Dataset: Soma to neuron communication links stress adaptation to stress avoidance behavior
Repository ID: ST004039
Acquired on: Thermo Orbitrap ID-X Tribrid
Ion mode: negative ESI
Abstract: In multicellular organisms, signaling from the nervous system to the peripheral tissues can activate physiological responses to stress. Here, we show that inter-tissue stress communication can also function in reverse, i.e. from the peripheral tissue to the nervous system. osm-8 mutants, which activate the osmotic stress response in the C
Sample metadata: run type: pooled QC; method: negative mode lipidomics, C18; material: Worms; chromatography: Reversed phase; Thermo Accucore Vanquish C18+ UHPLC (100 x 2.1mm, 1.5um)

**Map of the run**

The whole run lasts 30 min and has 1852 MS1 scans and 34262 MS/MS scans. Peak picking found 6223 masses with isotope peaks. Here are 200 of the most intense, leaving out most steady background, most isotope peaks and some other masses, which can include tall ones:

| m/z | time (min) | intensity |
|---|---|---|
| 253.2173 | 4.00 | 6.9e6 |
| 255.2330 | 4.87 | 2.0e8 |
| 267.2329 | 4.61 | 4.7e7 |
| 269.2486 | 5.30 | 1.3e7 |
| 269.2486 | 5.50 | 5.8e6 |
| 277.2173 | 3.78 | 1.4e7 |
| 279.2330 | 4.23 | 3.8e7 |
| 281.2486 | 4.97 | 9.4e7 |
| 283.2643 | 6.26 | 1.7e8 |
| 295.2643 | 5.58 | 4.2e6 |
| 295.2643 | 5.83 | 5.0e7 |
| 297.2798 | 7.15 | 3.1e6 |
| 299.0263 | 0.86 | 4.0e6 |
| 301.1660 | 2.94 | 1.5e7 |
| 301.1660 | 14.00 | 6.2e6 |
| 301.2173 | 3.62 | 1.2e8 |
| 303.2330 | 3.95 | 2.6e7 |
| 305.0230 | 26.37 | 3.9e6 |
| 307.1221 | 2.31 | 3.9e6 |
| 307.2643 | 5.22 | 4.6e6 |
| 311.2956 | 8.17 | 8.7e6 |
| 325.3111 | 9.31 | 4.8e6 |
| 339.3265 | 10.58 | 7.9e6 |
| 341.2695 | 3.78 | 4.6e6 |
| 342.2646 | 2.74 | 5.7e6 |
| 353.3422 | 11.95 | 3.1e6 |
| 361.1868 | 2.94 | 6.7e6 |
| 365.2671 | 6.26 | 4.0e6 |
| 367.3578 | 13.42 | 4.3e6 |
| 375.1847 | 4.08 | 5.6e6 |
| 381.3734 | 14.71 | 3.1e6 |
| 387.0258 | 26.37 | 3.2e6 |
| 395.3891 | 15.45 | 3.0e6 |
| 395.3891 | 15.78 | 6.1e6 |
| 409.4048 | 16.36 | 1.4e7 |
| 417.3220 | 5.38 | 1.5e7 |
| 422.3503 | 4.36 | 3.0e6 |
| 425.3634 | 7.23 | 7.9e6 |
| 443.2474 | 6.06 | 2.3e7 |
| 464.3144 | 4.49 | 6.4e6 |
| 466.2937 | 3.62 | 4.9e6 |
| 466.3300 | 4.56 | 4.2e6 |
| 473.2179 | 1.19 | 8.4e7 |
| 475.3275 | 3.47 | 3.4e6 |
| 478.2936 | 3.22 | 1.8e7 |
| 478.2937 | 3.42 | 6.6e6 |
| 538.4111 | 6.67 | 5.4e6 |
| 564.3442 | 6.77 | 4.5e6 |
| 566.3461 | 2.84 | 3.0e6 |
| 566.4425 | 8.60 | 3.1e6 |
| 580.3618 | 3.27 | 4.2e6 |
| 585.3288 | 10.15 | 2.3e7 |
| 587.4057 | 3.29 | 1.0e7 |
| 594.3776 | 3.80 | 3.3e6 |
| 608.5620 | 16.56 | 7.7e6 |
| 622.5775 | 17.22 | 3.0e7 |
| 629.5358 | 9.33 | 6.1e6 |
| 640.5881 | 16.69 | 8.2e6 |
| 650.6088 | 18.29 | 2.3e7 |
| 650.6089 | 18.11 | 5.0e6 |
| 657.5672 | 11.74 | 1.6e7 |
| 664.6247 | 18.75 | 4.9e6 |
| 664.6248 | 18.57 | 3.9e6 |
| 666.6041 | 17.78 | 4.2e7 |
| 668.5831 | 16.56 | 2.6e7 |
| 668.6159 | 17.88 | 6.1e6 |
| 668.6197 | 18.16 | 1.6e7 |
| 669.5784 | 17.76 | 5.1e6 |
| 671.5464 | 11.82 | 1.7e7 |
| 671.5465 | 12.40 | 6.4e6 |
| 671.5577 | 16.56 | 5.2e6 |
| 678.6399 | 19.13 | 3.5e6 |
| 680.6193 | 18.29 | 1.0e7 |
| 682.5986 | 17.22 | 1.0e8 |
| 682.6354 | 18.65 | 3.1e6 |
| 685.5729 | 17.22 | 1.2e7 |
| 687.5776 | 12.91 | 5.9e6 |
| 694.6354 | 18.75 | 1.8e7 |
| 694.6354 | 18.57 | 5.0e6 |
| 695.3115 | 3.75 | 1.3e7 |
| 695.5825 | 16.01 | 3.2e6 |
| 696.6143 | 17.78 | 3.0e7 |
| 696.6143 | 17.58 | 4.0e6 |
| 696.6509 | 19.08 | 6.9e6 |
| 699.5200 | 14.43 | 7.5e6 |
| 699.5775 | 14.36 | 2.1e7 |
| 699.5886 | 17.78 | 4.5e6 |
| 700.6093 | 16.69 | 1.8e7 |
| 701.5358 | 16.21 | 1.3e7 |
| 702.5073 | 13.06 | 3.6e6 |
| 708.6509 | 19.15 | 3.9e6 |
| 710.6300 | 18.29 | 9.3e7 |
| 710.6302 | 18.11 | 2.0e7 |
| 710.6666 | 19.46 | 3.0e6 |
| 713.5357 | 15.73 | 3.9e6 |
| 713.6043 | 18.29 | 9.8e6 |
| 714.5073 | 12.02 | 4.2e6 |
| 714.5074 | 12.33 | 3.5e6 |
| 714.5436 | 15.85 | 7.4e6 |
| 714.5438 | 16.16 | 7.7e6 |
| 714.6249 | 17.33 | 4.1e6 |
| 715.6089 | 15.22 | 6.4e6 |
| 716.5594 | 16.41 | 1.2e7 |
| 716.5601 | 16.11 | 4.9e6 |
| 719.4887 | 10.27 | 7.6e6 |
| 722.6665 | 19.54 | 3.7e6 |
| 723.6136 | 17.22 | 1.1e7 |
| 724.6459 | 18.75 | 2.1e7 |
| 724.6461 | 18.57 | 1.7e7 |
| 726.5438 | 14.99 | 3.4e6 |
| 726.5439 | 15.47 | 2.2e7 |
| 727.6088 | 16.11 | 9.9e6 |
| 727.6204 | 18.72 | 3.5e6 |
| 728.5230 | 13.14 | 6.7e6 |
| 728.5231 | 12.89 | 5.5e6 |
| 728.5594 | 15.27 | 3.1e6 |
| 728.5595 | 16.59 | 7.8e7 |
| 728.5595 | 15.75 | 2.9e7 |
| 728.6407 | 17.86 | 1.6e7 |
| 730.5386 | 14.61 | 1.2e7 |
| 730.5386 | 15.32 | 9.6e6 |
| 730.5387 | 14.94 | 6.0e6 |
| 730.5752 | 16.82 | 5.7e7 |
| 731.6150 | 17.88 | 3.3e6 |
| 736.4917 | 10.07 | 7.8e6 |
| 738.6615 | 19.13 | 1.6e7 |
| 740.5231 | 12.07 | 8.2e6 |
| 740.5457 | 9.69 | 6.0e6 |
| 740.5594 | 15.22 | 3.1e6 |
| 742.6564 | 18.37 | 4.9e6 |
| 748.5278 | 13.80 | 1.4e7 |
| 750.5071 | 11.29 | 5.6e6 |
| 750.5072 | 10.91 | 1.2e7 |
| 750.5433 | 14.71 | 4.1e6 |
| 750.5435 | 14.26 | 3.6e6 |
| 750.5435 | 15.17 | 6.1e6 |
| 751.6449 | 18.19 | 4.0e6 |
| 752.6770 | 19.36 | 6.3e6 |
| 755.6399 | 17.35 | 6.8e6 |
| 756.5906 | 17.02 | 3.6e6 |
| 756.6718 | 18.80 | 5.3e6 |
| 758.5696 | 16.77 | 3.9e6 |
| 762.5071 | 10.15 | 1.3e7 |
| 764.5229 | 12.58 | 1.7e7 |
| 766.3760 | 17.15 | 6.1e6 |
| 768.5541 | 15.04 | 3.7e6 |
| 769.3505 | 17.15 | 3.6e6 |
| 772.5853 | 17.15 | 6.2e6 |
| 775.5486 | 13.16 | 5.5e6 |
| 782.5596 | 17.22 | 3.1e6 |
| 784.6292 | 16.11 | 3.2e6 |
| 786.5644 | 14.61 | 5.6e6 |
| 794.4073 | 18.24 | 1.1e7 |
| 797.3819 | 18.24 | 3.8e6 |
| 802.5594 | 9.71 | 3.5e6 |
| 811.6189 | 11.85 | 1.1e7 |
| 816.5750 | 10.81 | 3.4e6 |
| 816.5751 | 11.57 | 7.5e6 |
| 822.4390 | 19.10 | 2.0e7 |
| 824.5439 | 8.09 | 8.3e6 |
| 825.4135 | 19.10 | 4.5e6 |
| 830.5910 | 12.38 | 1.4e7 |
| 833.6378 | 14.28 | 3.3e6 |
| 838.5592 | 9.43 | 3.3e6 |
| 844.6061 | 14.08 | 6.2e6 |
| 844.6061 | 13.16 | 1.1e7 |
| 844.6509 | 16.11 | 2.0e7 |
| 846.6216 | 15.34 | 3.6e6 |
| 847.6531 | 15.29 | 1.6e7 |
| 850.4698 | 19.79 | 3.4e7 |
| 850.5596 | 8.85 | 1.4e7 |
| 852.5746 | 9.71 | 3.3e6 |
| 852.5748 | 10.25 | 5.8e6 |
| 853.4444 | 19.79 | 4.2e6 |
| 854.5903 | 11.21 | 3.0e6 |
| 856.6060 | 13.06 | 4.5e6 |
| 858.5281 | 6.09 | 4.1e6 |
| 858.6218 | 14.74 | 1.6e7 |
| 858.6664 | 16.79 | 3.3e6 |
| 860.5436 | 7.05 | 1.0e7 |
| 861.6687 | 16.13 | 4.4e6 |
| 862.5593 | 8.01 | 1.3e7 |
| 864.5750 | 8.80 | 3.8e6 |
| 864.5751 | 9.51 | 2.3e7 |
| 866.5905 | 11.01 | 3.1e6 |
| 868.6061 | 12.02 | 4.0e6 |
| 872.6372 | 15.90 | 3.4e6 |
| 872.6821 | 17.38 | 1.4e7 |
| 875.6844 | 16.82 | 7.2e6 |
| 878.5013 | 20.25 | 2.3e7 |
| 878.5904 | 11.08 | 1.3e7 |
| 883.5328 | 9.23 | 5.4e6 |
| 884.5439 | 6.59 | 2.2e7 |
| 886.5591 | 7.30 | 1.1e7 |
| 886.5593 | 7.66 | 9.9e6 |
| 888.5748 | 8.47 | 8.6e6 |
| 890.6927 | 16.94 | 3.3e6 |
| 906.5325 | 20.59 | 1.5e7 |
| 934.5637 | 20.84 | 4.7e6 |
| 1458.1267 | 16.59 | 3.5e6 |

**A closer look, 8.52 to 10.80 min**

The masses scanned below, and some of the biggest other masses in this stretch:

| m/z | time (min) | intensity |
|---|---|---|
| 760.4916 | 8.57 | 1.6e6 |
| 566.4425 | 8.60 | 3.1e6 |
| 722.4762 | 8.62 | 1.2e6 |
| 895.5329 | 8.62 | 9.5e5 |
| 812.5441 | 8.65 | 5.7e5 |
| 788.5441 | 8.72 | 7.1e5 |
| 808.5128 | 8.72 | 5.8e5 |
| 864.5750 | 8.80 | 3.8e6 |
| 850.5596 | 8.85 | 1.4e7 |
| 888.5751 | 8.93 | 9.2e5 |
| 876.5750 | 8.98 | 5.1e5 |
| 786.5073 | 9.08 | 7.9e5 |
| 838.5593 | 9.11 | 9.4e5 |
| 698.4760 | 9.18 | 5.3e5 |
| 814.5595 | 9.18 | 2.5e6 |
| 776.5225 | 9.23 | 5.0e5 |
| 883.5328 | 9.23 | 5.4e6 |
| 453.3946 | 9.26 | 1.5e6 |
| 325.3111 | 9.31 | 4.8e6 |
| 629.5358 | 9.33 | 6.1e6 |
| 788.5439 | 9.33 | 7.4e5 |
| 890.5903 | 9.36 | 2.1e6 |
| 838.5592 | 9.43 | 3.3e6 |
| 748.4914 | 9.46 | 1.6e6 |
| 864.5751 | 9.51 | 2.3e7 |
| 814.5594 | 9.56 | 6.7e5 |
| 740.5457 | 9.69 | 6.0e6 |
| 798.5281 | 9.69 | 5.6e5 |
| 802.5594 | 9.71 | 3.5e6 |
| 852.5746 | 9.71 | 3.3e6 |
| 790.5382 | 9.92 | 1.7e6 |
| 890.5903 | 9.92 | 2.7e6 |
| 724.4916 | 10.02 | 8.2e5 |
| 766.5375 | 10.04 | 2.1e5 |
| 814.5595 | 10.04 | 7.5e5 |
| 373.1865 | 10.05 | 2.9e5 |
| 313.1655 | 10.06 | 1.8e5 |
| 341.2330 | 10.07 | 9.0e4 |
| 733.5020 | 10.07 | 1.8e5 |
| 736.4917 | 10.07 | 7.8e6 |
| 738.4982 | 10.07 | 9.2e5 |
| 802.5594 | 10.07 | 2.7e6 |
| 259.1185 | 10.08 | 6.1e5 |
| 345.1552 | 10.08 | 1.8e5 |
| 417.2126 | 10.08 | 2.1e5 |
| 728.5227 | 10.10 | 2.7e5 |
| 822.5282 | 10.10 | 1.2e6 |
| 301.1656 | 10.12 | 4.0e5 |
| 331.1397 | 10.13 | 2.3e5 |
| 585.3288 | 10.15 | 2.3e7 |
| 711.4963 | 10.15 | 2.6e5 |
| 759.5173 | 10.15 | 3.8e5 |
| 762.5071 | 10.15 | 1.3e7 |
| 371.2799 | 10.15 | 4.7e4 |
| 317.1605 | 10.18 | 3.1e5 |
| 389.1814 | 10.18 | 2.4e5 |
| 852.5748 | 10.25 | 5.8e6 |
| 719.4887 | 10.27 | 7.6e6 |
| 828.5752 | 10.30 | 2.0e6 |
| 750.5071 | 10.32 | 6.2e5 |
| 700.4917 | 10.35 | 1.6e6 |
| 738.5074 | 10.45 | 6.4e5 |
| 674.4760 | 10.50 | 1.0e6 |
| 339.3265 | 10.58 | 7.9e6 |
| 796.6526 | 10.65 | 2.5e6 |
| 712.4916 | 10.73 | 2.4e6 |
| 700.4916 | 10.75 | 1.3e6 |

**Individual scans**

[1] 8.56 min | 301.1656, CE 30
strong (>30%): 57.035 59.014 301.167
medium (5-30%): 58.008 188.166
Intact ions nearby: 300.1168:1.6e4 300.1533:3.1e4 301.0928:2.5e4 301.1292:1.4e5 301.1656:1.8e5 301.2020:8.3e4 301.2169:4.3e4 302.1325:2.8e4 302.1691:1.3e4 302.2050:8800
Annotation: The ion is C15H25O6-.
Fragment ions:
m/z 301.167 C15H25O6- precursor
m/z 59.014 C2H3O2-
m/z 57.035 C3H5O-

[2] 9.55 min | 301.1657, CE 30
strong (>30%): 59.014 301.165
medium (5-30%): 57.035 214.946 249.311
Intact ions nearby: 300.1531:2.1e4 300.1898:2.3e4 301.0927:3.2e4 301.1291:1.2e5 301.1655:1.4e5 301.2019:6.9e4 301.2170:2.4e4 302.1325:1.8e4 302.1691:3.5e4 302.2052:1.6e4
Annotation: Tentative composition C15H25O6-. The spectrum may be mixed.
Fragment ions:
m/z 301.165 C15H25O6- precursor
m/z 59.014 C2H3O2-
m/z 57.035 C3H5O-

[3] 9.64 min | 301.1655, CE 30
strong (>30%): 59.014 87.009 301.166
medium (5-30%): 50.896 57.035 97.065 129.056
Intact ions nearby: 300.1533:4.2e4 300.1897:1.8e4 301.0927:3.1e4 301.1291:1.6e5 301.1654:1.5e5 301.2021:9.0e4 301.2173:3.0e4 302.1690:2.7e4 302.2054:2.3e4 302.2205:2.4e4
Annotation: The ion is C15H25O6-.
Fragment ions:
m/z 301.166 C15H25O6- precursor
m/z 129.056 C6H9O3-
m/z 97.065 C6H9O-
m/z 87.009 C3H3O3-
m/z 59.014 C2H3O2-
m/z 57.035 C3H5O-

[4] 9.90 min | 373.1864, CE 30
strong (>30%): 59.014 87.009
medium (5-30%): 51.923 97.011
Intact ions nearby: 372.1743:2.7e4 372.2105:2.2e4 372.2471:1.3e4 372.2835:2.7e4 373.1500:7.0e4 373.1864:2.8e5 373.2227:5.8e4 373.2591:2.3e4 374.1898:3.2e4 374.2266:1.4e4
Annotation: Tentative composition C18H29O8-.
Fragment ions:
m/z 87.009 C3H3O3-
m/z 59.014 C2H3O2-

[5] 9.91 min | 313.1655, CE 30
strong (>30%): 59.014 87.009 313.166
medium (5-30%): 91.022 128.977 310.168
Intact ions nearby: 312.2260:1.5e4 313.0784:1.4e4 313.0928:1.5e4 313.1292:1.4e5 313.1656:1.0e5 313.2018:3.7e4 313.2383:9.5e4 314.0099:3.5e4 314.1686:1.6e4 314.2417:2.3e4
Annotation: Tentative composition C16H25O6-. The spectrum may be mixed.
Fragment ions:
m/z 313.166 C16H25O6- precursor
m/z 87.009 C3H3O3-
m/z 59.014 C2H3O2-

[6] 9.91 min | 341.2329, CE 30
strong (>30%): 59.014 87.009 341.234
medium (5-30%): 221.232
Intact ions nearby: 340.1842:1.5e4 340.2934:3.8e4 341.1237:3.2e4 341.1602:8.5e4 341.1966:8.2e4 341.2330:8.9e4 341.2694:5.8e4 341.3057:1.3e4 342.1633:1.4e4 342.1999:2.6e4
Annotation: The ion is C19H33O5-.
Fragment ions:
m/z 341.234 C19H33O5- precursor
m/z 87.009 C3H3O3-
m/z 59.014 C2H3O2-

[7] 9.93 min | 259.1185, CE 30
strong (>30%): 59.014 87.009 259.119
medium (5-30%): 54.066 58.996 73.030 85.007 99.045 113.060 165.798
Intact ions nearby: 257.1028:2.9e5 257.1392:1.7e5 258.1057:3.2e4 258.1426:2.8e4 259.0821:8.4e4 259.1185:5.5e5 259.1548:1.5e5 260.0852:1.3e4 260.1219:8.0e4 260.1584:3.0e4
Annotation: The ion is C12H19O6-.
Fragment ions:
m/z 259.119 C12H19O6- precursor
m/z 113.060 C6H9O2-
m/z 99.045 C5H7O2-
m/z 87.009 C3H3O3-
m/z 73.030 C3H5O2-
m/z 59.014 C2H3O2-

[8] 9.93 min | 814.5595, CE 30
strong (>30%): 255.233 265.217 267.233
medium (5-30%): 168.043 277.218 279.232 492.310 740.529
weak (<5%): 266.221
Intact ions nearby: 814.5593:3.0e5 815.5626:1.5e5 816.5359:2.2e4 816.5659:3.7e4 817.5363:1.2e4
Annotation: C44H81NO10P-; most likely C42H78NO8P as [M+CH3COO]-. No structure assigned. Class: Glycerophospholipids.
Fragment ions:
m/z 492.310 C24H47NO7P-
m/z 277.218 C18H29O2-
m/z 267.233 C17H31O2-
m/z 265.217 C17H29O2-
m/z 255.233 C16H31O2-
m/z 168.043 C4H11NO4P-

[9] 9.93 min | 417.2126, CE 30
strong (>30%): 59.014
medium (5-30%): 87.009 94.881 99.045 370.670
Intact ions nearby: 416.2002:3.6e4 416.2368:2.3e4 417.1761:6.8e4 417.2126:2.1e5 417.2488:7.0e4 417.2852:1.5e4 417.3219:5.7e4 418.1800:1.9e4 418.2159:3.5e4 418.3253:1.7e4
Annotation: The ion is C20H33O9-.
Fragment ions:
m/z 99.045 C5H7O2-
m/z 87.009 C3H3O3-
m/z 59.014 C2H3O2-

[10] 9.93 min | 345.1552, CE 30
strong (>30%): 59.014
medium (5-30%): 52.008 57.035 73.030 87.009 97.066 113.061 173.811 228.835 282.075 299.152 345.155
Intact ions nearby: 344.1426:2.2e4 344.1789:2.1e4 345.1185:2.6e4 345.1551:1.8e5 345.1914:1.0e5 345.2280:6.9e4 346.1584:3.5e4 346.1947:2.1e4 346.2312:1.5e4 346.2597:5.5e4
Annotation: The ion is C16H25O8-.
Fragment ions:
m/z 345.155 C16H25O8- precursor
m/z 113.061 C6H9O2-
m/z 97.066 C6H9O-
m/z 87.009 C3H3O3-
m/z 73.030 C3H5O2-
m/z 59.014 C2H3O2-
m/z 57.035 C3H5O-

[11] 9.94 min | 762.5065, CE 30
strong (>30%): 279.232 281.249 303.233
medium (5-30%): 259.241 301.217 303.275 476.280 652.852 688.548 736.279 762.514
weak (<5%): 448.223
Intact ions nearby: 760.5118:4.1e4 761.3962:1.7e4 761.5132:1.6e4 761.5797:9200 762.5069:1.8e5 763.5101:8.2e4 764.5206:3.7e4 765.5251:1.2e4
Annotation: C43H73NO8P-; most likely C43H74NO8P as [M-H]-. No structure assigned. Class: Glycerophospholipids.
Fragment ions:
m/z 762.514 C43H73NO8P- precursor
m/z 303.233 C20H31O2-
m/z 301.217 C20H29O2-
m/z 281.249 C18H33O2-
m/z 279.232 C18H31O2-

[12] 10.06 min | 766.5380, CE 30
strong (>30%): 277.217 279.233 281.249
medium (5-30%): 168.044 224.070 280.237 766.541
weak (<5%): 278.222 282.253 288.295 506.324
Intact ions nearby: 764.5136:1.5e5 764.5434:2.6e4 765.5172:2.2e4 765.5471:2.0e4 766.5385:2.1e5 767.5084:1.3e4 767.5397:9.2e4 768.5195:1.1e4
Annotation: The ion is C43H77NO8P-.
Fragment ions:
m/z 766.541 C43H77NO8P- precursor
m/z 506.324 C25H49NO7P-
m/z 281.249 C18H33O2-
m/z 279.233 C18H31O2-
m/z 277.217 C18H29O2-
m/z 168.044 C4H11NO4P-

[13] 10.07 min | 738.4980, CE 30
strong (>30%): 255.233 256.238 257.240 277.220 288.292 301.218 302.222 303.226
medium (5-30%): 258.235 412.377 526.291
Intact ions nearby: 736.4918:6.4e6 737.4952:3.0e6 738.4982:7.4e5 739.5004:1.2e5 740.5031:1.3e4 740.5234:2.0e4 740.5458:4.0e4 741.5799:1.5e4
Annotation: Tentative composition C41H71NO8P-. The selected precursor is its M+2 isotope peak.

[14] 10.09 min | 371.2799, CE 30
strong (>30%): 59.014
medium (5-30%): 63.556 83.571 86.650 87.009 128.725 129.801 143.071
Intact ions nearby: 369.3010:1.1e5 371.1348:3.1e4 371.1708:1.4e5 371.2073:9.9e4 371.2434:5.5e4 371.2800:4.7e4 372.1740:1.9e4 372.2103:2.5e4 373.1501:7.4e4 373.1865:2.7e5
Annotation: The ion is C21H39O5-. The spectrum may be mixed.
Fragment ions:
m/z 143.071 C7H11O3-
m/z 87.009 C3H3O3-
m/z 59.014 C2H3O2-

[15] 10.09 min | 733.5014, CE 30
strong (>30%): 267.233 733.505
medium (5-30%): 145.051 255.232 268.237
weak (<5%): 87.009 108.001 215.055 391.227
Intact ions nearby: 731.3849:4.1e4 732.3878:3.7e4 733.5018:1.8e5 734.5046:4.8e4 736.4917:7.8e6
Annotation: Tentative composition C39H74O10P-.
Fragment ions:
m/z 733.505 C39H74O10P- precursor
m/z 391.227 C26H31O3-
m/z 267.233 C17H31O2-
m/z 255.232 C16H31O2-
m/z 145.051 C6H9O4-
m/z 87.009 C3H3O3-

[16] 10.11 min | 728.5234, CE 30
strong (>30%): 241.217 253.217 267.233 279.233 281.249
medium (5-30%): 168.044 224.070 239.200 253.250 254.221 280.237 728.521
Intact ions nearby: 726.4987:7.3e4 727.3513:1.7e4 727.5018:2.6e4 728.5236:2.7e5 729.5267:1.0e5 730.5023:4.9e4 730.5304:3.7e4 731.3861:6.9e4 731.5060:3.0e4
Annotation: C40H75NO8P-; most likely C40H76NO8P as [M-H]-. No structure assigned. Class: Glycerophospholipids.
Fragment ions:
m/z 728.521 C40H75NO8P- precursor
m/z 281.249 C18H33O2-
m/z 279.233 C18H31O2-
m/z 267.233 C17H31O2-
m/z 253.217 C16H29O2-
m/z 241.217 C15H29O2-
m/z 224.070 C7H15NO5P-
m/z 168.044 C4H11NO4P-

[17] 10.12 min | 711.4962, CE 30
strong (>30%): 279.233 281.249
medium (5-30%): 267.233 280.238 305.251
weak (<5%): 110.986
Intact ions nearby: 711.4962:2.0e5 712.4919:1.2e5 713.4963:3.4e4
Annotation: C40H72O8P-; most likely C40H73O8P as [M-H]-. No structure assigned. Class: Glycerophospholipids.
Fragment ions:
m/z 281.249 C18H33O2-
m/z 279.233 C18H31O2-
m/z 267.233 C17H31O2-
m/z 110.986 CH4O4P-
Ranked candidates for C40H73O8P [M-H]-:
CCCCCC=CCC=CCCCCCCCC(=O)OCC(COP(=O)(O)OC)OC(=O)CCCCCCCC=CCCCCCCCC (in silico) 10%
CCCCCC=CCC=CCCCCCCCCCC(=O)OC(COC(=O)CCCCCCCC=CCCCCCC)COP(=O)(O)OC 4%
CCCCCC=CCC=CCCCCCCCC(=O)OC(COC(=O)CCCCCCCC=CCCCCCCC)COP(=O)(O)OCC 3%
something else 83%

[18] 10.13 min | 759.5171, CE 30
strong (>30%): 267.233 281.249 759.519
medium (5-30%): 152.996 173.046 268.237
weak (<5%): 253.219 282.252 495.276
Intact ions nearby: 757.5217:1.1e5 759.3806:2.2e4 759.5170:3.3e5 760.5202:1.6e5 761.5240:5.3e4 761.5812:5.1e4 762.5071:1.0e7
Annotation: Lipid: PG 17:1_18:1 (C41H77O10P, [M-H]-). Double-bond positions are not determined.
Fragment ions:
m/z 759.519 C41H76O10P- precursor
m/z 281.249 C18H33O2-
m/z 267.233 C17H31O2-
m/z 173.046 C7H9O5-
m/z 152.996 C3H6O5P-

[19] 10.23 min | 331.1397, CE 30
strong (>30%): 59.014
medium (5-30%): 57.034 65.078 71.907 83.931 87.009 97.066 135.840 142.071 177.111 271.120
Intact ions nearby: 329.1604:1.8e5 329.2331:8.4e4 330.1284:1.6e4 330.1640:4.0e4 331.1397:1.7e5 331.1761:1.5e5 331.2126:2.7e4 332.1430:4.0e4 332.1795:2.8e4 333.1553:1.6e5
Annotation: The ion is C15H23O8-. A better scan would help confirm this. The spectrum may be mixed.
Fragment ions:
m/z 97.066 C6H9O-
m/z 87.009 C3H3O3-
m/z 59.014 C2H3O2-
m/z 57.034 C3H5O-

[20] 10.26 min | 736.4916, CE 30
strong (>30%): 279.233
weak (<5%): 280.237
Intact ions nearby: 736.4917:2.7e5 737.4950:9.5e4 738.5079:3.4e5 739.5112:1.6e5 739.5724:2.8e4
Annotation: C41H71NO8P-; most likely C41H72NO8P as [M-H]-. No structure assigned. Class: Glycerophospholipids.
Fragment ions:
m/z 279.233 C18H31O2-

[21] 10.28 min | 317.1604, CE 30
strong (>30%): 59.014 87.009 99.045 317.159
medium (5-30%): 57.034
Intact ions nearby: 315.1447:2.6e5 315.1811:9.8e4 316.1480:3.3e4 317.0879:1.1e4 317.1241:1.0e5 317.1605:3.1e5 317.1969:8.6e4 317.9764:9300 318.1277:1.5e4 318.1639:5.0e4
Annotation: The ion is C15H25O7-.
Fragment ions:
m/z 317.159 C15H25O7- precursor
m/z 99.045 C5H7O2-
m/z 87.009 C3H3O3-
m/z 59.014 C2H3O2-
m/z 57.034 C3H5O-

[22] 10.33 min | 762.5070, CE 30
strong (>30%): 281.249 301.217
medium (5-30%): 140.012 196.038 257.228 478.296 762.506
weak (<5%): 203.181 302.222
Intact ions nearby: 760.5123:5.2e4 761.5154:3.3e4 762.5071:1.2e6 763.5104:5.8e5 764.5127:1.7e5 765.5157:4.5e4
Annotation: phosphatidylethanolamine; PE 18:1_20:5; C43H74NO8P; [M-H]-.
Fragment ions:
m/z 762.506 C43H73NO8P- precursor
m/z 301.217 C20H29O2-
m/z 281.249 C18H33O2-
m/z 257.228 C19H29-
m/z 203.181 C15H23-
m/z 196.038 C5H11NO5P-
m/z 140.012 C2H7NO4P-

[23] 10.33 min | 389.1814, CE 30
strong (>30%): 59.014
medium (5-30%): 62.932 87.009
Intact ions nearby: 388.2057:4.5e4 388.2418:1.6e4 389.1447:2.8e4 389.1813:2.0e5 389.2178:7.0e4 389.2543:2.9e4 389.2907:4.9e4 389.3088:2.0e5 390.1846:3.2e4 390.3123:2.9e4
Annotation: The ion is C18H29O9-.
Fragment ions:
m/z 87.009 C3H3O3-
m/z 59.014 C2H3O2-

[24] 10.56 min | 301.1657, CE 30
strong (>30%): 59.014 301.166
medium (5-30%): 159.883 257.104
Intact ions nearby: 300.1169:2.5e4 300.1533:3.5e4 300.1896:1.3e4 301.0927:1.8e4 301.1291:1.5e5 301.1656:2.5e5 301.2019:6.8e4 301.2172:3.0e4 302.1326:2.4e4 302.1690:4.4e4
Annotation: Tentative composition C15H25O6-. The spectrum may be mixed.
Fragment ions:
m/z 301.166 C15H25O6- precursor
m/z 257.104 C12H17O6-
m/z 59.014 C2H3O2-

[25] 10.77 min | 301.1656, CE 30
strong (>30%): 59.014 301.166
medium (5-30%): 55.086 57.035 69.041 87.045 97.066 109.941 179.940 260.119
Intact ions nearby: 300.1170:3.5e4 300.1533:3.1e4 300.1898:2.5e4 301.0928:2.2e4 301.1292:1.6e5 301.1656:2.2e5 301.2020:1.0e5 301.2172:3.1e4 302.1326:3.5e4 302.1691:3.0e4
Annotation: The ion is C15H25O6-. A better scan would help confirm this. The spectrum may be mixed.
Fragment ions:
m/z 301.166 C15H25O6- precursor
m/z 97.066 C6H9O-
m/z 87.045 C4H7O2-
m/z 59.014 C2H3O2-
m/z 57.035 C3H5O-

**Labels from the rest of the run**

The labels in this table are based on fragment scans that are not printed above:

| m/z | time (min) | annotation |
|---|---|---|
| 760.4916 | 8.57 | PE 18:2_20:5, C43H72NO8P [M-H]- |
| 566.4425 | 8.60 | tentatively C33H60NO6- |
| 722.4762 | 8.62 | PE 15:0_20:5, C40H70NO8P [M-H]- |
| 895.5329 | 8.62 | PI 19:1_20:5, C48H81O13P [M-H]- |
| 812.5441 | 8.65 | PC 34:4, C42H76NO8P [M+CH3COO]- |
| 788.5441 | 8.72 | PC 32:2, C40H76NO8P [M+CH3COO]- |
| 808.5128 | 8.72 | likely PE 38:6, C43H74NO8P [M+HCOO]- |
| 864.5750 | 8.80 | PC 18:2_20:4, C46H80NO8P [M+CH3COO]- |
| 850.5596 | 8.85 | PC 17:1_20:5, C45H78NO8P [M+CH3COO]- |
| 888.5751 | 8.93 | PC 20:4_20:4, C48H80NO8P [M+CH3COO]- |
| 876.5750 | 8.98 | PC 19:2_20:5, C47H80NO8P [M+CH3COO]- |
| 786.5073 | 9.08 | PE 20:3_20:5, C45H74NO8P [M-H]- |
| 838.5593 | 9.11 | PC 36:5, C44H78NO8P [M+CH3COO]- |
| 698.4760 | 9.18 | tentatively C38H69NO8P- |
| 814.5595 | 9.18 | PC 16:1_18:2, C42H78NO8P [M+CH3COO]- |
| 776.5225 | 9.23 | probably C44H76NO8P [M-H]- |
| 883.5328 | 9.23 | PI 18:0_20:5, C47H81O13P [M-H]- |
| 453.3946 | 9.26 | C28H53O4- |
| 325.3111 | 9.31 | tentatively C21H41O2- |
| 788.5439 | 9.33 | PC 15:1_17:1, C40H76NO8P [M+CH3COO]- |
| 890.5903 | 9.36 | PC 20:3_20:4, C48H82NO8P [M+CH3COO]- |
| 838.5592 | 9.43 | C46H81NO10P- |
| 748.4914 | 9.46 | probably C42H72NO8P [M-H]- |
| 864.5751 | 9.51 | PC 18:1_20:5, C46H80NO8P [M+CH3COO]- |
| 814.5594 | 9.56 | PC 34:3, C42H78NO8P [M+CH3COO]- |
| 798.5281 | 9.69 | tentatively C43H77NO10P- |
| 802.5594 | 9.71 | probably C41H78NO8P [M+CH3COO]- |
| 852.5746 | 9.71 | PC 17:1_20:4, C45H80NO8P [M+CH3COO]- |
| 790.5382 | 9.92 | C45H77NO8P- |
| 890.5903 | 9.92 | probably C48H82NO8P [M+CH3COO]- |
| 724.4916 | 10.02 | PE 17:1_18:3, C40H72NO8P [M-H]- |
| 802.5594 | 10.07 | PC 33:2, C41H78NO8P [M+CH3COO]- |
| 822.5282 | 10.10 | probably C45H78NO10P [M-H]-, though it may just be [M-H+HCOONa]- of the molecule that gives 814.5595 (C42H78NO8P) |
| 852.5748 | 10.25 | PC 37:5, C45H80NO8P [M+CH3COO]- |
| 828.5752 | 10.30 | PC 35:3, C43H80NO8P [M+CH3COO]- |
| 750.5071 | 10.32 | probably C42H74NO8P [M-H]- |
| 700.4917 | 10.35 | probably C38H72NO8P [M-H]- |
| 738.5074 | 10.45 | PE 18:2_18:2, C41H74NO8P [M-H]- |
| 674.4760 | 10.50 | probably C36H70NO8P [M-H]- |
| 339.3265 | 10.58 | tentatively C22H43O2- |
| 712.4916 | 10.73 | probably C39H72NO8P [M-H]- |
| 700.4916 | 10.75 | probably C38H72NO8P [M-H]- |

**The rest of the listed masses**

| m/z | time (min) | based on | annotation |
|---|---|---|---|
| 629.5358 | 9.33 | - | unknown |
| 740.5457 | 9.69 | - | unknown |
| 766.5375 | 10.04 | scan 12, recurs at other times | C43H77NO8P- (perhaps background, or a peak's tail) |
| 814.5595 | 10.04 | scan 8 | probably C42H78NO8P [M+CH3COO]- |
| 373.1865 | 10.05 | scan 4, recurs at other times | tentatively C18H29O8- (perhaps background, or a peak's tail) |
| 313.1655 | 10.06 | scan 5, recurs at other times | tentatively C16H25O6- (the spectrum may be mixed) (perhaps background, or a peak's tail) |
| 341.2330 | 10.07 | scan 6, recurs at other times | C19H33O5- (perhaps background, or a peak's tail) |
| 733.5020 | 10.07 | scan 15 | tentatively C39H74O10P- |
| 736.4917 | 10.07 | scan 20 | probably C41H72NO8P [M-H]- |
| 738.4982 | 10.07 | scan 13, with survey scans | probably an isotope peak of 736.4917 |
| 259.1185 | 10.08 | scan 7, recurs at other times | C12H19O6- (perhaps background, or a peak's tail) |
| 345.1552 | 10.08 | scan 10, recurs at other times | C16H25O8- (perhaps background, or a peak's tail) |
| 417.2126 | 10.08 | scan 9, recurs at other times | C20H33O9- (perhaps background, or a peak's tail) |
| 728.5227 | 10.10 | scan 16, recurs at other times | probably C40H76NO8P [M-H]- (perhaps background, or a peak's tail) |
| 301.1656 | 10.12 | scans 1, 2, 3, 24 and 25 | C15H25O6- |
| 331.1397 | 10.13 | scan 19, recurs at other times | probably C15H23O8- (the spectrum may be mixed) (perhaps background, or a peak's tail) |
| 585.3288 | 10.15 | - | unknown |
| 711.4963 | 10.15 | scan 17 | probably C40H73O8P [M-H]- |
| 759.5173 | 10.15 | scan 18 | PG 17:1_18:1 or its isomer BMP, C41H77O10P [M-H]- |
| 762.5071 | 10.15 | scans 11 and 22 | PE 18:1_20:5, C43H74NO8P [M-H]- |
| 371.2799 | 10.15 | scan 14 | C21H39O5- (the spectrum may be mixed) |
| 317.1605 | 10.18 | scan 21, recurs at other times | C15H25O7- (perhaps background, or a peak's tail) |
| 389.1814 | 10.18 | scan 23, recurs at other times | C18H29O9- (perhaps background, or a peak's tail) |
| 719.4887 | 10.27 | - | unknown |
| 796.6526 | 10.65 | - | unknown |